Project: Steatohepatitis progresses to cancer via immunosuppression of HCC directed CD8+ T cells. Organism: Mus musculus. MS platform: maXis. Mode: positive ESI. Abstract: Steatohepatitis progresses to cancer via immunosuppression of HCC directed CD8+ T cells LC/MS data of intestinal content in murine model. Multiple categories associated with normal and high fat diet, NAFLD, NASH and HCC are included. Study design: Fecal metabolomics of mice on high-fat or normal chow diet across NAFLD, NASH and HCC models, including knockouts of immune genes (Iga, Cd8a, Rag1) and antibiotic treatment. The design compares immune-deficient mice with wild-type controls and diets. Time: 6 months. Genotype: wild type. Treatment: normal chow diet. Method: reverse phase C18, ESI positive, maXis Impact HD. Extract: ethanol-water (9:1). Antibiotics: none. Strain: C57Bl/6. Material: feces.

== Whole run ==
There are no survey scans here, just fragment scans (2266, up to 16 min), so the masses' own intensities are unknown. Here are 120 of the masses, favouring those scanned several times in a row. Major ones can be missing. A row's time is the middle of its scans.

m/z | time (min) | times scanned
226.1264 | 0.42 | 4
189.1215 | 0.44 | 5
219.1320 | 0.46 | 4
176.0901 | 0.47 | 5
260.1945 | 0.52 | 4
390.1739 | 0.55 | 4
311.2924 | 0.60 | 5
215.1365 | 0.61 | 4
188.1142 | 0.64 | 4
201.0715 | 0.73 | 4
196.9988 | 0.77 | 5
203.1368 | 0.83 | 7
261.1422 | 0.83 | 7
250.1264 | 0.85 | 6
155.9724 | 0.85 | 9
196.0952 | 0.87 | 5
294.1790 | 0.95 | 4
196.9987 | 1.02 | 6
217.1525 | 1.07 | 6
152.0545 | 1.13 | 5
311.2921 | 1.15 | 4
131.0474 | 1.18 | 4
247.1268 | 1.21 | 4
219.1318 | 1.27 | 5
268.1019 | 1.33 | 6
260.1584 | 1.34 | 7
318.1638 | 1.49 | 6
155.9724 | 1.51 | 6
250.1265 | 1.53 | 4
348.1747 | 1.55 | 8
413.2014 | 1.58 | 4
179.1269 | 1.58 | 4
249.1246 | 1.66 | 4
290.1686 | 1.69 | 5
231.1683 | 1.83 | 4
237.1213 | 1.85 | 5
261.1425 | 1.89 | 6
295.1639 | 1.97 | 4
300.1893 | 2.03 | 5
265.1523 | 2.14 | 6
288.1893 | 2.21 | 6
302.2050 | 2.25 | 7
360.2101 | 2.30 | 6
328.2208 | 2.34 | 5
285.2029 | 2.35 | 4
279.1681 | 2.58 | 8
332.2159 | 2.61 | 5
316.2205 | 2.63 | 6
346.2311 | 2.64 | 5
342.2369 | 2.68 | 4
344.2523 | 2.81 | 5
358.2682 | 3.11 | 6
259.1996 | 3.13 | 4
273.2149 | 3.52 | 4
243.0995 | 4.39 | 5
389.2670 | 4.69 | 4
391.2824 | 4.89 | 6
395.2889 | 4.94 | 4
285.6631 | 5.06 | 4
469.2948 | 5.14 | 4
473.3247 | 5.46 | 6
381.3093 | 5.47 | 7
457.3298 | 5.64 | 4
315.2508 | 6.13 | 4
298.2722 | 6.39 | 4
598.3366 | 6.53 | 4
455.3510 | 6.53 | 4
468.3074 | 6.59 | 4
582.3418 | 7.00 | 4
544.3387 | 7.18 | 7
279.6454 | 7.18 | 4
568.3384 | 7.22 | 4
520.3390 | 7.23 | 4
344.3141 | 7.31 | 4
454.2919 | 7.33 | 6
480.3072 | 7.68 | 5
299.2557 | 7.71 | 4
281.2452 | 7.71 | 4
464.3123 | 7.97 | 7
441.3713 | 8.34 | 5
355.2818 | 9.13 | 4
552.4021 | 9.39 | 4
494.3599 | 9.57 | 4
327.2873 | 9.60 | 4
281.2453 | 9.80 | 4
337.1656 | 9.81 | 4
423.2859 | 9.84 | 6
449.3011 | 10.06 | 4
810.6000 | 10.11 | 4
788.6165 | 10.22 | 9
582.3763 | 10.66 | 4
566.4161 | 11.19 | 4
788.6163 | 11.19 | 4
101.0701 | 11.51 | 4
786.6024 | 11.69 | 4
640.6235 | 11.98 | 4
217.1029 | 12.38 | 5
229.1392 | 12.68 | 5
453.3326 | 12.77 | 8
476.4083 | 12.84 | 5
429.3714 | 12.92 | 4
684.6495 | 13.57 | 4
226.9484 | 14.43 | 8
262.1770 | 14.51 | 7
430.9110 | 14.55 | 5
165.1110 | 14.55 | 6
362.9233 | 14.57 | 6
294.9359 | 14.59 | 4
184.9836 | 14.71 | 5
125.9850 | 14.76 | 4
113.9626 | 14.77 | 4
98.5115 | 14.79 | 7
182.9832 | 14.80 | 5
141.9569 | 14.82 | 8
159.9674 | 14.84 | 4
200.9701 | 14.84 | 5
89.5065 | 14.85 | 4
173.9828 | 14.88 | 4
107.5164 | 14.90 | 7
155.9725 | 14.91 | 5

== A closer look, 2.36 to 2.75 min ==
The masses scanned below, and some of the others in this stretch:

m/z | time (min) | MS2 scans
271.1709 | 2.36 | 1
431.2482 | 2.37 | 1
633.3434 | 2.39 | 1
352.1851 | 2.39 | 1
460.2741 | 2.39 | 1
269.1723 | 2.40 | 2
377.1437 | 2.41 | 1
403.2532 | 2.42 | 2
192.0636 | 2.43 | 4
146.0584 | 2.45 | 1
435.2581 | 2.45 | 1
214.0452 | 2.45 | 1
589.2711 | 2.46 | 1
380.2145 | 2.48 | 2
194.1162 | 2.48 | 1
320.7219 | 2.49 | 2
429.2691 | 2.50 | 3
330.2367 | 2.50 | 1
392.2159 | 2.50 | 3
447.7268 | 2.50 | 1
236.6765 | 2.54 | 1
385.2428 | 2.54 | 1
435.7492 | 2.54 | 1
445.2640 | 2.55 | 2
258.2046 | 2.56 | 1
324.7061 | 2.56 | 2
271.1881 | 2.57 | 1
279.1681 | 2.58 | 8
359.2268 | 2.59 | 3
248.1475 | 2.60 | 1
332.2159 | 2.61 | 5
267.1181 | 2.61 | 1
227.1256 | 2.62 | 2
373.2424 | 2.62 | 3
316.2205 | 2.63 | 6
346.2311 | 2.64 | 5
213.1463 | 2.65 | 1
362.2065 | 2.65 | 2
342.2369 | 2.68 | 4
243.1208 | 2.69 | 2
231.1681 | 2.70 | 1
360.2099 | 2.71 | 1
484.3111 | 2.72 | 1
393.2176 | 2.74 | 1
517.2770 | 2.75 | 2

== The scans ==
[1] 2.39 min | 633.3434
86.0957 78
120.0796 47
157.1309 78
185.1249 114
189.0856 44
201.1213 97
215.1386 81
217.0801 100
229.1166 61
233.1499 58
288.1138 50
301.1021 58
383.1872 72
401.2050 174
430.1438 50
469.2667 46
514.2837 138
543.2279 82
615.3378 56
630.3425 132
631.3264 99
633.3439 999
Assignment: Low-mass fragments fit 120.0796 C8H10N+, 86.0957 C5H12N+. Often a marker: 120.0796 (phenylalanine immonium), 86.0957 (leucine or isoleucine immonium); isomers are possible.

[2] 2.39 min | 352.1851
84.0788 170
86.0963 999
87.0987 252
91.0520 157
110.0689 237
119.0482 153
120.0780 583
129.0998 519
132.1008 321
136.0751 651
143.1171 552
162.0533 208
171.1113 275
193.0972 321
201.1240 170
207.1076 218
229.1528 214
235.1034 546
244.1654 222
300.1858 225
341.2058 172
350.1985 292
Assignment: Assigned ions: 136.0751 C8H10NO+, 86.0963 C5H12N+. Best ion formula, uncertain: C17H26N3O5+. Confidence 0.59.
Structure candidates for C17H25N3O5 [M+H]+, most likely first: Gly-Leu-Tyr, CC(C)CC(NC(=O)CN)C(=O)NC(Cc1ccc(O)cc1)C(=O)O: 15%; Gly-Tyr-Leu, CC(C)CC(NC(=O)C(Cc1ccc(O)cc1)NC(=O)CN)C(=O)O: 9%; Leu-Gly-Tyr, CC(C)CC(N)C(=O)NCC(=O)NC(Cc1ccc(O)cc1)C(=O)O: 6%; Tyr-Gly-Ile, CCC(C)C(NC(=O)CNC(=O)C(N)Cc1ccc(O)cc1)C(=O)O: 5%; Gly-Tyr-Ile, CCC(C)C(NC(=O)C(Cc1ccc(O)cc1)NC(=O)CN)C(=O)O: 5%; other: 60%

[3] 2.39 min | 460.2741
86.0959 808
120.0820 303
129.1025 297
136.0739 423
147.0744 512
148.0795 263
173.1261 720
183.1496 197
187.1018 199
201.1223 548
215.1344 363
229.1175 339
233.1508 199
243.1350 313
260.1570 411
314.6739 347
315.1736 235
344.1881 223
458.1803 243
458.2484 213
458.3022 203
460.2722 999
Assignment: Ion C20H38N5O7+, likely [M+H]+ of C20H37N5O7; structure open. This scan alone may not settle the call. Confidence 0.89.

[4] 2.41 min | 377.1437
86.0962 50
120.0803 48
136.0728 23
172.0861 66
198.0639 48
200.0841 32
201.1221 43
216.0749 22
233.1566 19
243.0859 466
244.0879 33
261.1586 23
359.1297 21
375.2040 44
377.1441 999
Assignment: Fragment formulas: 198.0639 C11H8N3O+, 172.0861 C10H10N3+, 120.0803 C8H10N+, 86.0962 C5H12N+. [M+H]+ of C17H20N4O6; best candidate, uncertain: Riboflavin, Cc1cc2nc3c(=O)[nH]c(=O)nc-3n(CC(O)C(O)C(O)CO)c2cc1C. Confidence 0.62. Likely class: Pteridines and derivatives.
Structure candidates for C17H20N4O6 [M+H]+, most likely first: Riboflavin, Cc1cc2nc3c(=O)[nH]c(=O)nc-3n(CC(O)C(O)C(O)CO)c2cc1C: 62%; Cc1cc2nc(-c3nnco3)c(=O)n(CC(O)C(O)C(O)CO)c2cc1C: 14%; Cc1cc2nc3[nH]c(=O)n(CC(O)C(O)C(O)CO)c(=O)c3nc2cc1C: 8%; Cc1cccc2c1nc1c(=O)n(C)c(=O)nc-1n2CC(O)C(O)C(O)CO: 7%; other: 9%

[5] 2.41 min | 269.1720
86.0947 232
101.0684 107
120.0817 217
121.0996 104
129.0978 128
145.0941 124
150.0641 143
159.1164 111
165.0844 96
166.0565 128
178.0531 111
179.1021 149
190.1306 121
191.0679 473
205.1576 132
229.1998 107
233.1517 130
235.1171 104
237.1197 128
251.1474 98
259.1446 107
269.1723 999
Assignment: Low-mass fragments fit 121.0996 C9H13+, 86.0947 C5H12N+. Often a marker: 86.0947 (leucine or isoleucine immonium); isomers are possible.

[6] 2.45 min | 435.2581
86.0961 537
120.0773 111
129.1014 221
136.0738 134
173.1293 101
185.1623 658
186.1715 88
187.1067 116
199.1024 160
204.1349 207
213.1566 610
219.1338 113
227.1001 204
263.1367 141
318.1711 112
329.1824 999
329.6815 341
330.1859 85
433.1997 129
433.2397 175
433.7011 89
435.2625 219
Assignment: Low-mass fragments fit 86.0961 C5H12N+. Often a marker: 86.0961 (leucine or isoleucine immonium); isomers are possible.

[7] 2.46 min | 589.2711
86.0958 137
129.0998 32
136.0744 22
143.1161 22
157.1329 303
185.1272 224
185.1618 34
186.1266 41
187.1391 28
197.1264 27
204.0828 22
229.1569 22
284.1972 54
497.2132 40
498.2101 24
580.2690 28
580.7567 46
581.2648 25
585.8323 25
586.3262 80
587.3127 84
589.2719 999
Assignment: Low-mass fragments fit 157.1329 C8H17N2O+, 86.0958 C5H12N+. Often a marker: 86.0958 (leucine or isoleucine immonium); isomers are possible.

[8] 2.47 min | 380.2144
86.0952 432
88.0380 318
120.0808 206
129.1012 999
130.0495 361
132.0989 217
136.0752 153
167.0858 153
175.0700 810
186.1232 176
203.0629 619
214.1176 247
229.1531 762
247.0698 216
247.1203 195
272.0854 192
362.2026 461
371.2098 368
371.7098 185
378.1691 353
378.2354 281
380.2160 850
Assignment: Neutral losses: H2O to 362.2026. Low-mass fragments fit 136.0752 C8H10NO+, 130.0495 C5H8NO3+, 120.0808 C8H10N+, 88.0380 C3H6NO2+, 86.0952 C5H12N+. Often a marker: 136.0752 (tyrosine immonium), 120.0808 (phenylalanine immonium), 86.0952 (leucine or isoleucine immonium); isomers are possible. Tentative formulas, best first: C19H30N3O5+ 0.13; C17H31N3NaO5+ 0.09.

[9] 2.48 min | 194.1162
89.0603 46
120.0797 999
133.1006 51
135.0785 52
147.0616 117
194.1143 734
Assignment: Likely Ethyl L-phenylalanate, CCOC(=O)C(N)Cc1ccccc1 (C11H15NO2, [M+H]+). Confidence 0.77. Likely class: Carboxylic acids and derivatives.
Structure candidates for C11H15NO2 [M+H]+, most likely first: Ethyl L-phenylalanate, CCOC(=O)C(N)Cc1ccccc1: 77%; other: 23%

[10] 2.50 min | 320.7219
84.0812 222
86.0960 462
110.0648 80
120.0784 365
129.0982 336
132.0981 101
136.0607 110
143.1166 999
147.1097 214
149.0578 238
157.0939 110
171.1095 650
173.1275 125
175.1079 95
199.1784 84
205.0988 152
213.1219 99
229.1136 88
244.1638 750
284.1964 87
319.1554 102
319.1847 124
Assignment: Low-mass fragments fit 86.0960 C5H12N+. Often a marker: 86.0960 (leucine or isoleucine immonium); isomers are possible.

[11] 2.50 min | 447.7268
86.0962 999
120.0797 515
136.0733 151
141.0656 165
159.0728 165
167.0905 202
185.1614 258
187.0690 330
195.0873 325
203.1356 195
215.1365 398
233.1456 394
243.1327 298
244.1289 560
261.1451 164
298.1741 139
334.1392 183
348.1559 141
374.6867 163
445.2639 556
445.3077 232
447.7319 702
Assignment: Low-mass fragments fit 120.0797 C8H10N+, 86.0962 C5H12N+. Often a marker: 120.0797 (phenylalanine immonium), 86.0962 (leucine or isoleucine immonium); isomers are possible.

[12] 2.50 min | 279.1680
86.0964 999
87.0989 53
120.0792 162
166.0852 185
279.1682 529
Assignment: Assigned ions: 166.0852 C9H12NO2+, 120.0792 C8H10N+, 86.0964 C5H12N+. Likely H-Ile-Phe, CCC(C)C(N)C(=O)NC(Cc1ccccc1)C(=O)O or a close isomer (C15H22N2O3, [M+H]+). Confidence 0.73. Likely class: Carboxylic acids and derivatives.
Structure candidates for C15H22N2O3 [M+H]+, most likely first: H-Ile-Phe, CCC(C)C(N)C(=O)NC(Cc1ccccc1)C(=O)O: 35%; H-Leu-Phe-OH, CC(C)CC(N)C(=O)NC(Cc1ccccc1)C(=O)O: 22%; other: 43%

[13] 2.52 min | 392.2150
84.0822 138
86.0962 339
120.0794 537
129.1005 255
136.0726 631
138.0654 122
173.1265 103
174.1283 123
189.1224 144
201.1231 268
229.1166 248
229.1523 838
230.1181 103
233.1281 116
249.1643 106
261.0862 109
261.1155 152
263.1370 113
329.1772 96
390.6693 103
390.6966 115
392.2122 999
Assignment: Ion C20H30N3O5+, likely [M+H]+ of C20H29N3O5; structure open. This scan alone may not settle the call. Confidence 0.73.
Structure candidates for C20H29N3O5 [M+H]+, most likely first: Tyr-Pro-Ile, CCC(C)C(NC(=O)C1CCCN1C(=O)C(N)Cc1ccc(O)cc1)C(=O)O: 17%; Tyr-Pro-Leu, CC(C)CC(NC(=O)C1CCCN1C(=O)C(N)Cc1ccc(O)cc1)C(=O)O: 5%; Leu-Tyr-Pro, CC(C)CC(N)C(=O)NC(Cc1ccc(O)cc1)C(=O)N1CCCC1C(=O)O: 4%; Tyr-Leu-Pro, CC(C)CC(NC(=O)C(N)Cc1ccc(O)cc1)C(=O)N1CCCC1C(=O)O: 3%; Ile-Tyr-Pro, CCC(C)C(N)C(=O)NC(Cc1ccc(O)cc1)C(=O)N1CCCC1C(=O)O: 3%; other: 68%

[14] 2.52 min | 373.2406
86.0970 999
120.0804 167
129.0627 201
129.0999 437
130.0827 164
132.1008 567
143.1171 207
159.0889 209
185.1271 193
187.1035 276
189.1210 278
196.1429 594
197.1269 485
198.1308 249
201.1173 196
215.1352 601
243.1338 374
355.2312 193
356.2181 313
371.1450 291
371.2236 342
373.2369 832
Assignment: Low-mass fragments fit 143.1171 C7H15N2O+, 120.0804 C8H10N+. Often a marker: 120.0804 (phenylalanine immonium); isomers are possible.

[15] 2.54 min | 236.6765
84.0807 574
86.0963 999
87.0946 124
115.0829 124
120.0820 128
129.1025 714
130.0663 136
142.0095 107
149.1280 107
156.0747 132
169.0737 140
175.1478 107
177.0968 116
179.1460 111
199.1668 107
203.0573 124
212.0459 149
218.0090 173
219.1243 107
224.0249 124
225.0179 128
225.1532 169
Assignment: Unknown.

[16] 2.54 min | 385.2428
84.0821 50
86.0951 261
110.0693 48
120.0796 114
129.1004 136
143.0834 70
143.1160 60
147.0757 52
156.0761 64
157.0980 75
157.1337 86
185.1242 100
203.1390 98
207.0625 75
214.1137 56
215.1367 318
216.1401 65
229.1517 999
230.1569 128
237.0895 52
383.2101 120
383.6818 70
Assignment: Assigned product ions: 229.1517 C11H21N2O3+, 215.1367 C10H19N2O3+, 86.0951 C5H12N+. Ion C18H33N4O5+, likely [M+H]+ of C18H32N4O5; structure open. Confidence 0.89.

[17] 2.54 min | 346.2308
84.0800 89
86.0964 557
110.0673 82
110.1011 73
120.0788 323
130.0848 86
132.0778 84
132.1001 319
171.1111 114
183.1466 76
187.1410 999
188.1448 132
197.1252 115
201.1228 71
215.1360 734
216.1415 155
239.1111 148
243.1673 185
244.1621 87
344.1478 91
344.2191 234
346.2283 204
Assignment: Ion C16H32N3O5+, likely [M+H]+ of C16H31N3O5; structure open. This scan alone may not settle the call. Confidence 0.83.

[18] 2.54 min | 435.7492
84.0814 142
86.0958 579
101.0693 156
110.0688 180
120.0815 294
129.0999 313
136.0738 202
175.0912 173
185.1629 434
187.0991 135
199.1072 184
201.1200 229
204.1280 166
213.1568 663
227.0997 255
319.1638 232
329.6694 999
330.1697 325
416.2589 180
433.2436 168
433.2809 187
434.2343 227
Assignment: Low-mass fragments fit 101.0693 C4H9N2O+, 86.0958 C5H12N+. Often a marker: 86.0958 (leucine or isoleucine immonium); isomers are possible.

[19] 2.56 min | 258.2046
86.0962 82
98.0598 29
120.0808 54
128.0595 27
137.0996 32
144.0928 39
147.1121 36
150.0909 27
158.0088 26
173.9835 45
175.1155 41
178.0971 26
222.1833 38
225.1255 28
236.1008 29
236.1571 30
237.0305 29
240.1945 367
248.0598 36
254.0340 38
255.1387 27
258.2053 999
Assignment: Neutral losses: 2 H2O to 222.1833. Ion C14H28NO3+, likely [M+H]+ of C14H27NO3; structure open. Confidence 0.73.

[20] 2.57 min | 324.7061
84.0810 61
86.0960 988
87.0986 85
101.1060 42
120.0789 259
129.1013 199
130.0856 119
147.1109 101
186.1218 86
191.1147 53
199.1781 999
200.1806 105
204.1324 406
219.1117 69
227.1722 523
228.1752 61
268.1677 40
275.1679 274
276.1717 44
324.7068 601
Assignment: Low-mass fragments fit 86.0960 C5H12N+, 84.0810 C5H10N+. Often a marker: 86.0960 (leucine or isoleucine immonium); isomers are possible.

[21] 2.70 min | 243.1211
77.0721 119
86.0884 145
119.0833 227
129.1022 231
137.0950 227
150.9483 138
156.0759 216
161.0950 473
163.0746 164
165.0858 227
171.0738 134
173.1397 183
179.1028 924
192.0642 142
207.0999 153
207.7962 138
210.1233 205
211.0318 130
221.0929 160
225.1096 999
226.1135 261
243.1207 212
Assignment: Neutral losses: H2O to 225.1096, 2 H2O to 207.0999.

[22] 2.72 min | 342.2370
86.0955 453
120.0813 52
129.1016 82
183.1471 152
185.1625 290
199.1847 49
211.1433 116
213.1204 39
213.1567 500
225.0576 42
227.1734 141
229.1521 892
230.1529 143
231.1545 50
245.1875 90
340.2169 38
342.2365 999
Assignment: Fragments: 229.1521 C11H21N2O3+, 227.1734 C12H23N2O2+, 213.1567 C11H21N2O2+, 185.1625 C10H21N2O+, 183.1471 C10H19N2O+, 86.0955 C5H12N+. [M+H]+ of C17H31N3O4; a weak lead is diprotin A, CCC(C)C(N)C(=O)N1CCCC1C(=O)NC(C(=O)O)C(C)CC or something close to it. Confidence 0.60. Likely class: Carboxylic acids and derivatives.
Structure candidates for C17H31N3O4 [M+H]+, most likely first: diprotin A, CCC(C)C(N)C(=O)N1CCCC1C(=O)NC(C(=O)O)C(C)CC: 15%; other: 85%

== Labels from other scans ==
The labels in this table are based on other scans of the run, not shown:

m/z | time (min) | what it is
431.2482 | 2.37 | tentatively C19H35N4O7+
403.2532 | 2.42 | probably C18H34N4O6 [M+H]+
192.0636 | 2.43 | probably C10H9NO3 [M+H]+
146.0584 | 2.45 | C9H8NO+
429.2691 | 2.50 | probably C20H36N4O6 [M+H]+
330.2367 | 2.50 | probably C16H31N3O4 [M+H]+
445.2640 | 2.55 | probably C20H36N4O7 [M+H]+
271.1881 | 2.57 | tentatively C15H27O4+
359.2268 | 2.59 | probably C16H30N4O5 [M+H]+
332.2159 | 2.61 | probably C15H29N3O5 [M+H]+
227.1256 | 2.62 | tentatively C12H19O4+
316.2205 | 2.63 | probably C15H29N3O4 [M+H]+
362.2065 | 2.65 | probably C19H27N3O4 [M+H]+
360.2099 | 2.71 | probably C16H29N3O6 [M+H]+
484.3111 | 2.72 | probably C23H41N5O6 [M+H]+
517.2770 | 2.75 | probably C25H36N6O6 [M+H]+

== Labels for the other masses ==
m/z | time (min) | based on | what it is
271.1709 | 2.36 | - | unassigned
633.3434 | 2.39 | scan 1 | unassigned
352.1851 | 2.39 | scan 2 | tentatively C17H26N3O5+
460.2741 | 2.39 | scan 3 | probably C20H37N5O7 [M+H]+
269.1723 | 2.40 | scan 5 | unassigned
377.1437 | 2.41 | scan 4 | tentatively Riboflavin, C17H20N4O6 [M+H]+
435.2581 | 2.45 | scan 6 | unassigned
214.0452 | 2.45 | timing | probably [M+Na]+ of the molecule that gives 192.0636 (C10H9NO3)
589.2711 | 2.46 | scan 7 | unassigned
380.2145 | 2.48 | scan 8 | unassigned
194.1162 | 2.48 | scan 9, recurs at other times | likely Ethyl L-phenylalanate, C11H15NO2 [M+H]+ (perhaps background, or a peak's tail)
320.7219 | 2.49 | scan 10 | unassigned
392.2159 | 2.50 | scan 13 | probably C20H29N3O5 [M+H]+
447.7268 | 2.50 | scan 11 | unassigned
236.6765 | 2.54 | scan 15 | unassigned
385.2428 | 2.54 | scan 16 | probably C18H32N4O5 [M+H]+
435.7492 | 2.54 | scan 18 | unassigned
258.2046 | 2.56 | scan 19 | probably C14H27NO3 [M+H]+
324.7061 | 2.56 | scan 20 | unassigned
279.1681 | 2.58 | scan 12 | likely H-Ile-Phe or an isomer, C15H22N2O3 [M+H]+
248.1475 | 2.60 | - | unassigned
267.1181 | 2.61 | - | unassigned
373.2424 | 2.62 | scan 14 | unassigned
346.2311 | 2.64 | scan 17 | probably C16H31N3O5 [M+H]+
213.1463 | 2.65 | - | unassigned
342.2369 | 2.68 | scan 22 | tentatively diprotin A or an isomer, C17H31N3O4 [M+H]+
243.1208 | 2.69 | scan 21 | unassigned
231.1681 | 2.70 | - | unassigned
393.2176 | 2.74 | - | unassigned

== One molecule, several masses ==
- At 2.43 min, 2 masses probably come from one molecule, C10H9NO3: 192.0636 [M+H]+ and 214.0452 [M+Na]+.